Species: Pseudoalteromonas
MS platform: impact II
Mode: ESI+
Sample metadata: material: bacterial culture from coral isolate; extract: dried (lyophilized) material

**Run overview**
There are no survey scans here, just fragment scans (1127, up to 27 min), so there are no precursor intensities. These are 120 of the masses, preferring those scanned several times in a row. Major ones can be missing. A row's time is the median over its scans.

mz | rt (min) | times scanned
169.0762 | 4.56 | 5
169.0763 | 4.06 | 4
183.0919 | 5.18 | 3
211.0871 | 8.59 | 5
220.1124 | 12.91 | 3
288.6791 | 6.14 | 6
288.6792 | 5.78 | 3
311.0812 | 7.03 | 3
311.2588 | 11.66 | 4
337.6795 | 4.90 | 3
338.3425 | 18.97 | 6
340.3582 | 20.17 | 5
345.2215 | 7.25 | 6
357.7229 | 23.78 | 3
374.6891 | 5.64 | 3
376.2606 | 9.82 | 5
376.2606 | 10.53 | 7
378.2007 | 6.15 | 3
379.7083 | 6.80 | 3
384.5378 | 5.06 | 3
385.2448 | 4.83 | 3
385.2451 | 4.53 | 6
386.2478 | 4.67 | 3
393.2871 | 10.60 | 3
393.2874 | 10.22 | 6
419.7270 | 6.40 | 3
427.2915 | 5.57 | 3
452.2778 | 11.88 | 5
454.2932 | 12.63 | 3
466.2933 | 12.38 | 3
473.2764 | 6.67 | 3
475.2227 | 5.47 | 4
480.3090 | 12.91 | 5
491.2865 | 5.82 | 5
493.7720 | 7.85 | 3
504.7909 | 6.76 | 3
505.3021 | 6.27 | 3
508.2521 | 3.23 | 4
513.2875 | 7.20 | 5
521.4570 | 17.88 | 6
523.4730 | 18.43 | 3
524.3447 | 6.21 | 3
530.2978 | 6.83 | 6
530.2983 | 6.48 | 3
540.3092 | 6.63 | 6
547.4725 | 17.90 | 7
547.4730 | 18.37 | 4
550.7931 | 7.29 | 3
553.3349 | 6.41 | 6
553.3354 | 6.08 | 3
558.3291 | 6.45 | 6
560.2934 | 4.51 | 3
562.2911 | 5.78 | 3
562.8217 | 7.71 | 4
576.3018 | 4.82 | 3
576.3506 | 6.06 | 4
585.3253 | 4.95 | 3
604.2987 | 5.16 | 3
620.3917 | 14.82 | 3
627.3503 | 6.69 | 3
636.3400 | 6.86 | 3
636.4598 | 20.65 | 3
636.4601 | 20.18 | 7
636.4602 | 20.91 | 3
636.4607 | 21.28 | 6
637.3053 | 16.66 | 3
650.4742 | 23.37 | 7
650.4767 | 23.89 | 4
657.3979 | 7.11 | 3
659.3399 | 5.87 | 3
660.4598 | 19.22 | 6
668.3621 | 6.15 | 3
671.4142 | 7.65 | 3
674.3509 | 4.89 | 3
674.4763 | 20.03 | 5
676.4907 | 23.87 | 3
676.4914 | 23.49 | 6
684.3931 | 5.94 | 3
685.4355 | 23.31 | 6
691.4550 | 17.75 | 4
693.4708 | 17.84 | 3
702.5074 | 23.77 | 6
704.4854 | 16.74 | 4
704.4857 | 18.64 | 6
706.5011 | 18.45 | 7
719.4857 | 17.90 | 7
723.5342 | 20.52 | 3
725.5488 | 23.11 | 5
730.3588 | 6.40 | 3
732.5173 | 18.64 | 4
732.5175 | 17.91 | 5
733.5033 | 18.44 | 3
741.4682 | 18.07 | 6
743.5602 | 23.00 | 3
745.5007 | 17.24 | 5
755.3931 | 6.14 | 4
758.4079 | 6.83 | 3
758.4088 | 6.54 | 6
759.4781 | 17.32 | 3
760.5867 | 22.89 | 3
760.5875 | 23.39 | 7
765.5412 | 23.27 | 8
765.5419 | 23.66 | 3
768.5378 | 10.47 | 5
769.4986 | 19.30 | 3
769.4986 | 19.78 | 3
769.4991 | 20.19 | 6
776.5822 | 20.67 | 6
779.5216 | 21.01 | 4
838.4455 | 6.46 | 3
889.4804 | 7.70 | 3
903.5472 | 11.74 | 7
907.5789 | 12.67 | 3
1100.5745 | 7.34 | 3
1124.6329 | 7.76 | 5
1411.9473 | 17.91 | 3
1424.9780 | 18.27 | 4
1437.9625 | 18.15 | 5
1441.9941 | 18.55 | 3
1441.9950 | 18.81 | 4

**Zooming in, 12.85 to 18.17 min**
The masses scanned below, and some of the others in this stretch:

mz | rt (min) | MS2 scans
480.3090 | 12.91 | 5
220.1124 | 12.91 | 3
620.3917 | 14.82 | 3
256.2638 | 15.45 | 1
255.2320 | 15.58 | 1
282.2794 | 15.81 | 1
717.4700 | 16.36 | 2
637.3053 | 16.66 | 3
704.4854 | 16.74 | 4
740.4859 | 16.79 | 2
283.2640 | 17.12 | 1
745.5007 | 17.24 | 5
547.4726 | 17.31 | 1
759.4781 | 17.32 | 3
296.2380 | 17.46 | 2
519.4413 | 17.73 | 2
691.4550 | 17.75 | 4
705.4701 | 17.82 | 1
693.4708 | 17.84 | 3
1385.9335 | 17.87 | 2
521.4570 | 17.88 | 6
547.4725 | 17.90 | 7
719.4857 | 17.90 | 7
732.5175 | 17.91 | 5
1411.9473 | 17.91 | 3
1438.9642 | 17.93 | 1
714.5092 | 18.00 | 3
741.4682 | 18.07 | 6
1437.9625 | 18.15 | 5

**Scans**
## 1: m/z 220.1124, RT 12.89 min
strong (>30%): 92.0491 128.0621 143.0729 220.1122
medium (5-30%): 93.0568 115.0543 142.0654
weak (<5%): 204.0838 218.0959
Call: [M+H]+ of C16H13N, probably N-phenyl-2H-naphthalen-1-imine, C1=Cc2ccccc2C(=Nc2ccccc2)C1. Estimated probability 0.72.
Peak formulas, by exact mass: 92.0491 C6H6N+ | 93.0568 C6H7N+• | 115.0543 C9H7+ | 128.0621 C10H8+• | 142.0654 C10H8N+ from *N=C1CC=Cc2ccccc21 | 143.0729 C10H9N+• | 220.1122 precursor
Structure candidates for C16H13N [M+H]+, most likely first: N-phenyl-2H-naphthalen-1-imine, C1=Cc2ccccc2C(=Nc2ccccc2)C1 (0.72) | N-phenyl-1H-naphthalen-2-imine, C1=Cc2ccccc2CC1=Nc1ccccc1 (0.06) | other (0.22)

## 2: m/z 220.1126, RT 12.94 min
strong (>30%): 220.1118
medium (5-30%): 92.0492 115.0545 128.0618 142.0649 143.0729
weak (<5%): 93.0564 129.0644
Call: [M+H]+ of C16H13N, probably N-phenyl-2H-naphthalen-1-imine, C1=Cc2ccccc2C(=Nc2ccccc2)C1. Estimated probability 0.72.
Peak formulas, by exact mass: 92.0492 C6H6N+ | 93.0564 C6H7N+• | 115.0545 C9H7+ | 128.0618 C10H8+• | 142.0649 C10H8N+ from *N=C1CC=Cc2ccccc21 | 143.0729 C10H9N+• | 220.1118 precursor
Structure candidates for C16H13N [M+H]+, most likely first: N-phenyl-2H-naphthalen-1-imine, C1=Cc2ccccc2C(=Nc2ccccc2)C1 (0.72) | N-phenyl-1H-naphthalen-2-imine, C1=Cc2ccccc2CC1=Nc1ccccc1 (0.06) | other (0.22)

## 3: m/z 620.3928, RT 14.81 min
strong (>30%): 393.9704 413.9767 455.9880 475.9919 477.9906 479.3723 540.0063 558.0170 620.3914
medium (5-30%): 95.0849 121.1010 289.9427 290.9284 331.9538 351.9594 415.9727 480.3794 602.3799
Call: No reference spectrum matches. No confident formula. Mass differences fit H2O to 602.3799, C2H8NO4P to 479.3723. By mass alone: 121.1010 C9H13+, 95.0849 C7H11+.

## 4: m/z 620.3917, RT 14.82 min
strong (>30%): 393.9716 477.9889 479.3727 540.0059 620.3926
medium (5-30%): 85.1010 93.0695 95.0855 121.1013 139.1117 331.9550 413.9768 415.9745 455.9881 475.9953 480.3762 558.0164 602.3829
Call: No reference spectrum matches. No confident formula. Mass differences fit C2H8NO4P to 479.3727. By mass alone: 139.1117 C9H15O+, 121.1013 C9H13+, 95.0855 C7H11+, 93.0695 C7H9+, 85.1010 C6H13+.

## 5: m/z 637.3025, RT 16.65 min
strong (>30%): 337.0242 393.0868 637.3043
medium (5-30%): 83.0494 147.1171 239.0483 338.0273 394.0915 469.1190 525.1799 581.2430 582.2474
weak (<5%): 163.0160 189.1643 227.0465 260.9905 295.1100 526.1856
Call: Likely formula C33H50O8P2 ([M+H]+, ion C33H51O8P2+). Estimated probability 0.80.
Peak formulas, by exact mass: 83.0494 C5H7O+ | 147.1171 C11H15+ | 163.0160 C5H8O4P+ | 189.1643 C14H21+ | 227.0465 C10H12O4P+ | 295.1100 C15H20O4P+ | 337.0242 C11H15O8P2+ | 393.0868 C15H23O8P2+ | 469.1190 C21H27O8P2+ | 525.1799 C25H35O8P2+ | 581.2430 C29H43O8P2+ (loss of C4H8) | 637.3043 precursor
Structure candidates for C33H50O8P2 [M+H]+, most likely first: CC(C)(C)c1ccc(OP2(=O)OCC3(CO2)COP(=O)(Oc2ccc(C(C)(C)C)cc2C(C)(C)C)OC3)c(C(C)(C)C)c1 (0.48) | other (0.52)

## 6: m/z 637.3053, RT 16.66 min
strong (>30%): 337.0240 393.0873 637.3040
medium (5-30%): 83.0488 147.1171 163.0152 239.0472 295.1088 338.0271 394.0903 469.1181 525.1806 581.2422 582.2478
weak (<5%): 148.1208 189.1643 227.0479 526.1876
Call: Likely formula C33H50O8P2 ([M+H]+, ion C33H51O8P2+). Estimated probability 0.80. Class: Organic phosphoric acids and derivatives.
Peak formulas, by exact mass: 83.0488 C5H7O+ | 147.1171 C11H15+ | 163.0152 C5H8O4P+ | 189.1643 C14H21+ | 239.0472 C11H12O4P+ | 295.1088 C15H20O4P+ | 337.0240 C11H15O8P2+ | 393.0873 C15H23O8P2+ | 469.1181 C21H27O8P2+ | 525.1806 C25H35O8P2+ | 581.2422 C29H43O8P2+ (loss of C4H8) | 637.3040 precursor
Structure candidates for C33H50O8P2 [M+H]+, most likely first: CC(C)(C)c1ccc(OP2(=O)OCC3(CO2)COP(=O)(Oc2ccc(C(C)(C)C)cc2C(C)(C)C)OC3)c(C(C)(C)C)c1 (0.48) | other (0.52)

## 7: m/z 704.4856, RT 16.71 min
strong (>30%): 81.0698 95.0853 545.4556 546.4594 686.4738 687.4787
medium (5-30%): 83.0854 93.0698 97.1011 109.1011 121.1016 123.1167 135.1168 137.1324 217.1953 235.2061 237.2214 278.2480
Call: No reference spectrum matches. Formula candidates: C39H66N3O8+ 0.80. Top candidate: [M+H]+ of C39H65N3O8. If C39H66N3O8+: fragment formulas: 686.4738 C39H64N3O7+, 545.4556 C35H61O4+, 278.2480 C18H32NO+, 237.2214 C16H29O+, 235.2061 C16H27O+, 217.1953 C16H25+, 137.1324 C10H17+, 135.1168 C10H15+, 123.1167 C9H15+, 121.1016 C9H13+, 109.1011 C8H13+, 97.1011 C7H13+, 95.0853 C7H11+, 93.0698 C7H9+, 83.0854 C6H11+, 81.0698 C6H9+. Mass differences fit H2O to 686.4738.

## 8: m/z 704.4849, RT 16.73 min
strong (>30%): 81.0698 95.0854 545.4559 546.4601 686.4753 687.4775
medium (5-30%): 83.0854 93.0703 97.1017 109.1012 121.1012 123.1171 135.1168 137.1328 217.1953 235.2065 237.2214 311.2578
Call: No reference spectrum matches. Formula candidates: C39H66N3O8+ 0.80. Top candidate: [M+H]+ of C39H65N3O8. If C39H66N3O8+: assigned ions: 686.4753 C39H64N3O7+, 545.4559 C35H61O4+, 311.2578 C19H35O3+, 237.2214 C16H29O+, 235.2065 C16H27O+, 217.1953 C16H25+, 137.1328 C10H17+, 135.1168 C10H15+, 123.1171 C9H15+, 121.1012 C9H13+, 109.1012 C8H13+, 97.1017 C7H13+, 95.0854 C7H11+, 93.0703 C7H9+, 83.0854 C6H11+, 81.0698 C6H9+. Mass differences fit H2O to 686.4753.

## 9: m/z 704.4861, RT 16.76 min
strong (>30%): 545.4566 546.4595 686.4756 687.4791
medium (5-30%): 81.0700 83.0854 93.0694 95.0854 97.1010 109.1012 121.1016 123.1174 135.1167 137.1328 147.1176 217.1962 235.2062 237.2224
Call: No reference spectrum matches. Formula candidates: C39H66N3O8+ 0.75. Top candidate: [M+H]+ of C39H65N3O8. If C39H66N3O8+: assigned product ions: 686.4756 C39H64N3O7+, 545.4566 C35H61O4+, 237.2224 C16H29O+, 235.2062 C16H27O+, 147.1176 C11H15+, 137.1328 C10H17+, 135.1167 C10H15+, 123.1174 C9H15+, 121.1016 C9H13+, 109.1012 C8H13+, 97.1010 C7H13+, 95.0854 C7H11+, 93.0694 C7H9+, 83.0854 C6H11+, 81.0700 C6H9+. Mass differences fit H2O to 686.4756.

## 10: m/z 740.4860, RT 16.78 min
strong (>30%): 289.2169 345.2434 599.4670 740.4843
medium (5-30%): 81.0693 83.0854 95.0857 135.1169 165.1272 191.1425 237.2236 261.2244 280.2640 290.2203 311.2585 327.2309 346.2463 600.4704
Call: Tentative composition C40H71NO9P+.
Peak formulas, by exact mass: 81.0693 C6H9+ | 83.0854 C6H11+ | 95.0857 C7H11+ | 135.1169 C10H15+ | 165.1272 C11H17O+ | 191.1425 C13H19O+ | 280.2640 C18H34NO+ | 289.2169 C19H29O2+ | 311.2585 C19H35O3+ | 345.2434 C22H33O3+ | 599.4670 C38H63O5+ | 740.4843 precursor

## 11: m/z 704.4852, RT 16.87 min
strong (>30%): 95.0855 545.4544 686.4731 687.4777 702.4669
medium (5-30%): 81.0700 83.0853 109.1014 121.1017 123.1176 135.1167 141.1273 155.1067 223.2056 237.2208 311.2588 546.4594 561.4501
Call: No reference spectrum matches. No confident formula. Mass differences fit H2O to 686.4731. By mass alone: 155.1067 C9H15O2+, 141.1273 C9H17O+, 135.1167 C10H15+, 123.1176 C9H15+, 121.1017 C9H13+, 109.1014 C8H13+, 95.0855 C7H11+, 83.0853 C6H11+, 81.0700 C6H9+.

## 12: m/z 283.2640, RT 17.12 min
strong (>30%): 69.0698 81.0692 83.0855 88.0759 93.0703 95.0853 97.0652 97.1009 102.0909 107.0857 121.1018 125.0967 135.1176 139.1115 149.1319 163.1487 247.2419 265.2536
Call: Likely formula C18H34O2 ([M+H]+, ion C18H35O2+). Estimated probability 0.85.
Peak formulas, by exact mass: 69.0698 C5H9+ | 81.0692 C6H9+ | 83.0855 C6H11+ | 93.0703 C7H9+ | 95.0853 C7H11+ | 97.0652 C6H9O+ | 97.1009 C7H13+ | 107.0857 C8H11+ | 121.1018 C9H13+ | 125.0967 C8H13O+ | 135.1176 C10H15+ | 139.1115 C9H15O+ | 149.1319 C11H17+ | 247.2419 C18H31+ (loss of 2 H2O) | 265.2536 C18H33O+ (loss of H2O)

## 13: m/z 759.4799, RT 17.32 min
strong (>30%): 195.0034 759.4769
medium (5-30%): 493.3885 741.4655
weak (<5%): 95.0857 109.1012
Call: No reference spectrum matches. Formula candidates: C42H67N2O10+ 0.59. Top candidate: [M+H]+ of C42H66N2O10. If C42H67N2O10+: peaks explained: 741.4655 C42H65N2O9+, 493.3885 C30H53O5+, 95.0857 C7H11+.

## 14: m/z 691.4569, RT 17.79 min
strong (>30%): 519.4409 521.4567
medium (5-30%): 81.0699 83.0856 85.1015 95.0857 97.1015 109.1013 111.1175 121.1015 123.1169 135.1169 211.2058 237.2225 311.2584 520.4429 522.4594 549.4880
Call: Likely formula C36H67O10P ([M+H]+, ion C36H68O10P+). Estimated probability 0.90.
Peak formulas, by exact mass: 81.0699 C6H9+ | 83.0856 C6H11+ | 85.1015 C6H13+ | 95.0857 C7H11+ | 97.1015 C7H13+ | 109.1013 C8H13+ | 111.1175 C8H15+ | 121.1015 C9H13+ | 123.1169 C9H15+ | 135.1169 C10H15+ | 211.2058 C14H27O+ | 311.2584 C19H35O3+ | 519.4409 C33H59O4+ | 521.4567 C33H61O4+ | 549.4880 C35H65O4+

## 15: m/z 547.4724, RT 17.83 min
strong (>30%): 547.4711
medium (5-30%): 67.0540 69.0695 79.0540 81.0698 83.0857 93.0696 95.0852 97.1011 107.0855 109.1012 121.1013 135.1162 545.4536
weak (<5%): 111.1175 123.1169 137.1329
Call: Tentative composition C35H63O4+.
Peak formulas, by exact mass: 67.0540 C5H7+ | 69.0695 C5H9+ | 79.0540 C6H7+ | 81.0698 C6H9+ | 83.0857 C6H11+ | 93.0696 C7H9+ | 95.0852 C7H11+ | 97.1011 C7H13+ | 107.0855 C8H11+ | 109.1012 C8H13+ | 111.1175 C8H15+ | 121.1013 C9H13+ | 123.1169 C9H15+ | 135.1162 C10H15+ | 137.1329 C10H17+ | 547.4711 precursor

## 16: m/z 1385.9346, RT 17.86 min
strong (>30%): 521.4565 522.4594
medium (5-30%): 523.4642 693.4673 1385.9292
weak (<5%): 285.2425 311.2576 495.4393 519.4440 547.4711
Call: The ion is C72H139O20P2+. This ion alone may not settle the call. Much of the strong signal is not assigned to this ion.

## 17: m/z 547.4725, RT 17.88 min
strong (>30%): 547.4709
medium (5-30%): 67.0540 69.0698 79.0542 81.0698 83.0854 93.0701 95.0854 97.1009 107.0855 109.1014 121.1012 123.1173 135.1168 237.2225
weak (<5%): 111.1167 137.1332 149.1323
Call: The ion is C35H63O4+. Estimated probability 0.99. Class: Glycerolipids.
Peak formulas, by exact mass: 67.0540 C5H7+ | 69.0698 C5H9+ | 79.0542 C6H7+ | 81.0698 C6H9+ | 83.0854 C6H11+ | 93.0701 C7H9+ | 95.0854 C7H11+ | 97.1009 C7H13+ | 107.0855 C8H11+ | 109.1014 C8H13+ | 111.1167 C8H15+ | 121.1012 C9H13+ | 123.1173 C9H15+ | 135.1168 C10H15+ | 137.1332 C10H17+ | 149.1323 C11H17+ | 547.4709 precursor

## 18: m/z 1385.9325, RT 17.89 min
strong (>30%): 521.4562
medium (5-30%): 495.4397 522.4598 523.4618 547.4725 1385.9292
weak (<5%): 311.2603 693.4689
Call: The ion is C72H139O20P2+. This ion alone may not settle the call. Much of the strong signal is not assigned to this ion.

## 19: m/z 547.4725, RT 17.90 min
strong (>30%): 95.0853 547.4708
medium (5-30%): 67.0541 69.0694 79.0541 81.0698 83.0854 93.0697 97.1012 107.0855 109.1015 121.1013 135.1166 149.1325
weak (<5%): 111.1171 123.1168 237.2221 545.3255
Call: The ion is C35H63O4+. Estimated probability 0.99.
Peak formulas, by exact mass: 67.0541 C5H7+ | 69.0694 C5H9+ | 79.0541 C6H7+ | 81.0698 C6H9+ | 83.0854 C6H11+ | 93.0697 C7H9+ | 95.0853 C7H11+ | 97.1012 C7H13+ | 107.0855 C8H11+ | 109.1015 C8H13+ | 111.1171 C8H15+ | 121.1013 C9H13+ | 123.1168 C9H15+ | 135.1166 C10H15+ | 149.1325 C11H17+ | 237.2221 C16H29O+ | 547.4708 precursor

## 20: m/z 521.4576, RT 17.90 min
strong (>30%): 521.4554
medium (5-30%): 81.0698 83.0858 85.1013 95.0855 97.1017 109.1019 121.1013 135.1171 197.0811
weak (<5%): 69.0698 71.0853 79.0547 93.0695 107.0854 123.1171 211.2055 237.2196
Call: The ion is C33H61O4+. Estimated probability 1.00.
Peak formulas, by exact mass: 69.0698 C5H9+ | 71.0853 C5H11+ | 79.0547 C6H7+ | 81.0698 C6H9+ | 83.0858 C6H11+ | 85.1013 C6H13+ | 93.0695 C7H9+ | 95.0855 C7H11+ | 97.1017 C7H13+ | 107.0854 C8H11+ | 109.1019 C8H13+ | 121.1013 C9H13+ | 123.1171 C9H15+ | 135.1171 C10H15+ | 197.0811 C10H13O4+ | 211.2055 C14H27O+ | 521.4554 precursor

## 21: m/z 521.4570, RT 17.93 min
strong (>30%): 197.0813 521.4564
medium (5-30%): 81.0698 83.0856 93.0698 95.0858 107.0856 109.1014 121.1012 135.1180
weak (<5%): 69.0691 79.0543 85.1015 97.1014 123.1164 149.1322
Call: The ion is C33H61O4+. Estimated probability 0.97. Class: Glycerolipids. A better scan would help confirm this.
Peak formulas, by exact mass: 69.0691 C5H9+ | 79.0543 C6H7+ | 81.0698 C6H9+ | 83.0856 C6H11+ | 85.1015 C6H13+ | 93.0698 C7H9+ | 95.0858 C7H11+ | 97.1014 C7H13+ | 107.0856 C8H11+ | 109.1014 C8H13+ | 121.1012 C9H13+ | 123.1164 C9H15+ | 149.1322 C11H17+ | 197.0813 C10H13O4+ | 521.4564 precursor

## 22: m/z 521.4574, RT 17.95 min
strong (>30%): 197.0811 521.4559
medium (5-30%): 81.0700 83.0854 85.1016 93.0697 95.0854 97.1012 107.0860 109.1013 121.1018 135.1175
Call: The ion is C33H61O4+. A better scan would help confirm this. Estimated probability 0.98.
Peak formulas, by exact mass: 81.0700 C6H9+ | 83.0854 C6H11+ | 85.1016 C6H13+ | 93.0697 C7H9+ | 95.0854 C7H11+ | 97.1012 C7H13+ | 107.0860 C8H11+ | 109.1013 C8H13+ | 121.1018 C9H13+ | 135.1175 C10H15+ | 197.0811 C10H13O4+ | 521.4559 precursor

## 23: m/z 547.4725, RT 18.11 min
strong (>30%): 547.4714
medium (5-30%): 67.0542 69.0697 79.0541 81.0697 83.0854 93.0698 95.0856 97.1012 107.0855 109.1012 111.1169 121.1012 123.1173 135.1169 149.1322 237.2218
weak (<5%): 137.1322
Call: The ion is C35H63O4+. Estimated probability 0.99.
Peak formulas, by exact mass: 67.0542 C5H7+ | 69.0697 C5H9+ | 79.0541 C6H7+ | 81.0697 C6H9+ | 83.0854 C6H11+ | 93.0698 C7H9+ | 95.0856 C7H11+ | 97.1012 C7H13+ | 107.0855 C8H11+ | 109.1012 C8H13+ | 111.1169 C8H15+ | 121.1012 C9H13+ | 123.1173 C9H15+ | 135.1169 C10H15+ | 137.1322 C10H17+ | 149.1322 C11H17+ | 237.2218 C16H29O+ | 547.4714 precursor

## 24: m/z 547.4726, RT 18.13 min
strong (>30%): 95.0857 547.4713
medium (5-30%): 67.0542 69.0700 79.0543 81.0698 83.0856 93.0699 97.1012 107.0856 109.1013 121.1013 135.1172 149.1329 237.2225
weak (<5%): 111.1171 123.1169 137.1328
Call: The ion is C35H63O4+. Estimated probability 0.99.
Peak formulas, by exact mass: 67.0542 C5H7+ | 69.0700 C5H9+ | 79.0543 C6H7+ | 81.0698 C6H9+ | 83.0856 C6H11+ | 93.0699 C7H9+ | 95.0857 C7H11+ | 97.1012 C7H13+ | 107.0856 C8H11+ | 109.1013 C8H13+ | 111.1171 C8H15+ | 121.1013 C9H13+ | 123.1169 C9H15+ | 135.1172 C10H15+ | 137.1328 C10H17+ | 149.1329 C11H17+ | 547.4713 precursor

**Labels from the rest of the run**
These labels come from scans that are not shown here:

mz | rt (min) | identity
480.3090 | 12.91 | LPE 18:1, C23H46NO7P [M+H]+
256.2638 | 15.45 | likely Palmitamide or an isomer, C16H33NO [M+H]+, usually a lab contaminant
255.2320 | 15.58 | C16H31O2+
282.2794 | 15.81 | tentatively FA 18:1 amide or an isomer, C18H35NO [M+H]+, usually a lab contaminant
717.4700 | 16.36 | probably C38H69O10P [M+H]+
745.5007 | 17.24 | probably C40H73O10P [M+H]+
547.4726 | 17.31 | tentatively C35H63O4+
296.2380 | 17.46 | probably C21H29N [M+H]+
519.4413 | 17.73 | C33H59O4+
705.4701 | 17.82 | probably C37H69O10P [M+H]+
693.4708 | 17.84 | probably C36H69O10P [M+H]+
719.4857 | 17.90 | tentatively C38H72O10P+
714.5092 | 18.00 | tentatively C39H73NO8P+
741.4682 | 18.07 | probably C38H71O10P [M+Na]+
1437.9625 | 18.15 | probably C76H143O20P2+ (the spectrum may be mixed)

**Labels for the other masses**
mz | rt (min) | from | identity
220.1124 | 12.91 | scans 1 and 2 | likely N-phenyl-2H-naphthalen-1-imine, C16H13N [M+H]+
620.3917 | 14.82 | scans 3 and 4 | unknown
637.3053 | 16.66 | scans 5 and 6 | probably C33H50O8P2 [M+H]+
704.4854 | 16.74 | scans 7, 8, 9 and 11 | unknown
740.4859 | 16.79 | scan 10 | tentatively C40H71NO9P+
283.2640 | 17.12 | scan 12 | probably C18H34O2 [M+H]+
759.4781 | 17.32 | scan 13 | unknown
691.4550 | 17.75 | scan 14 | probably C36H67O10P [M+H]+
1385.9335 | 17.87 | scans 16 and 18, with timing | probably [2M+H]+ of the molecule that gives 693.4708 (C36H69O10P)
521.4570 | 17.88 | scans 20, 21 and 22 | C33H61O4+
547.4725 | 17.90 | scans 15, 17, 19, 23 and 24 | tentatively C35H63O4+
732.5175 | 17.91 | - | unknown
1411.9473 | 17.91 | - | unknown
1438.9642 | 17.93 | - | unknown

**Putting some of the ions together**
- At 17.84 min, 2 masses probably come from one molecule, C36H69O10P: 693.4708 [M+H]+ and 1385.9335 [2M+H]+.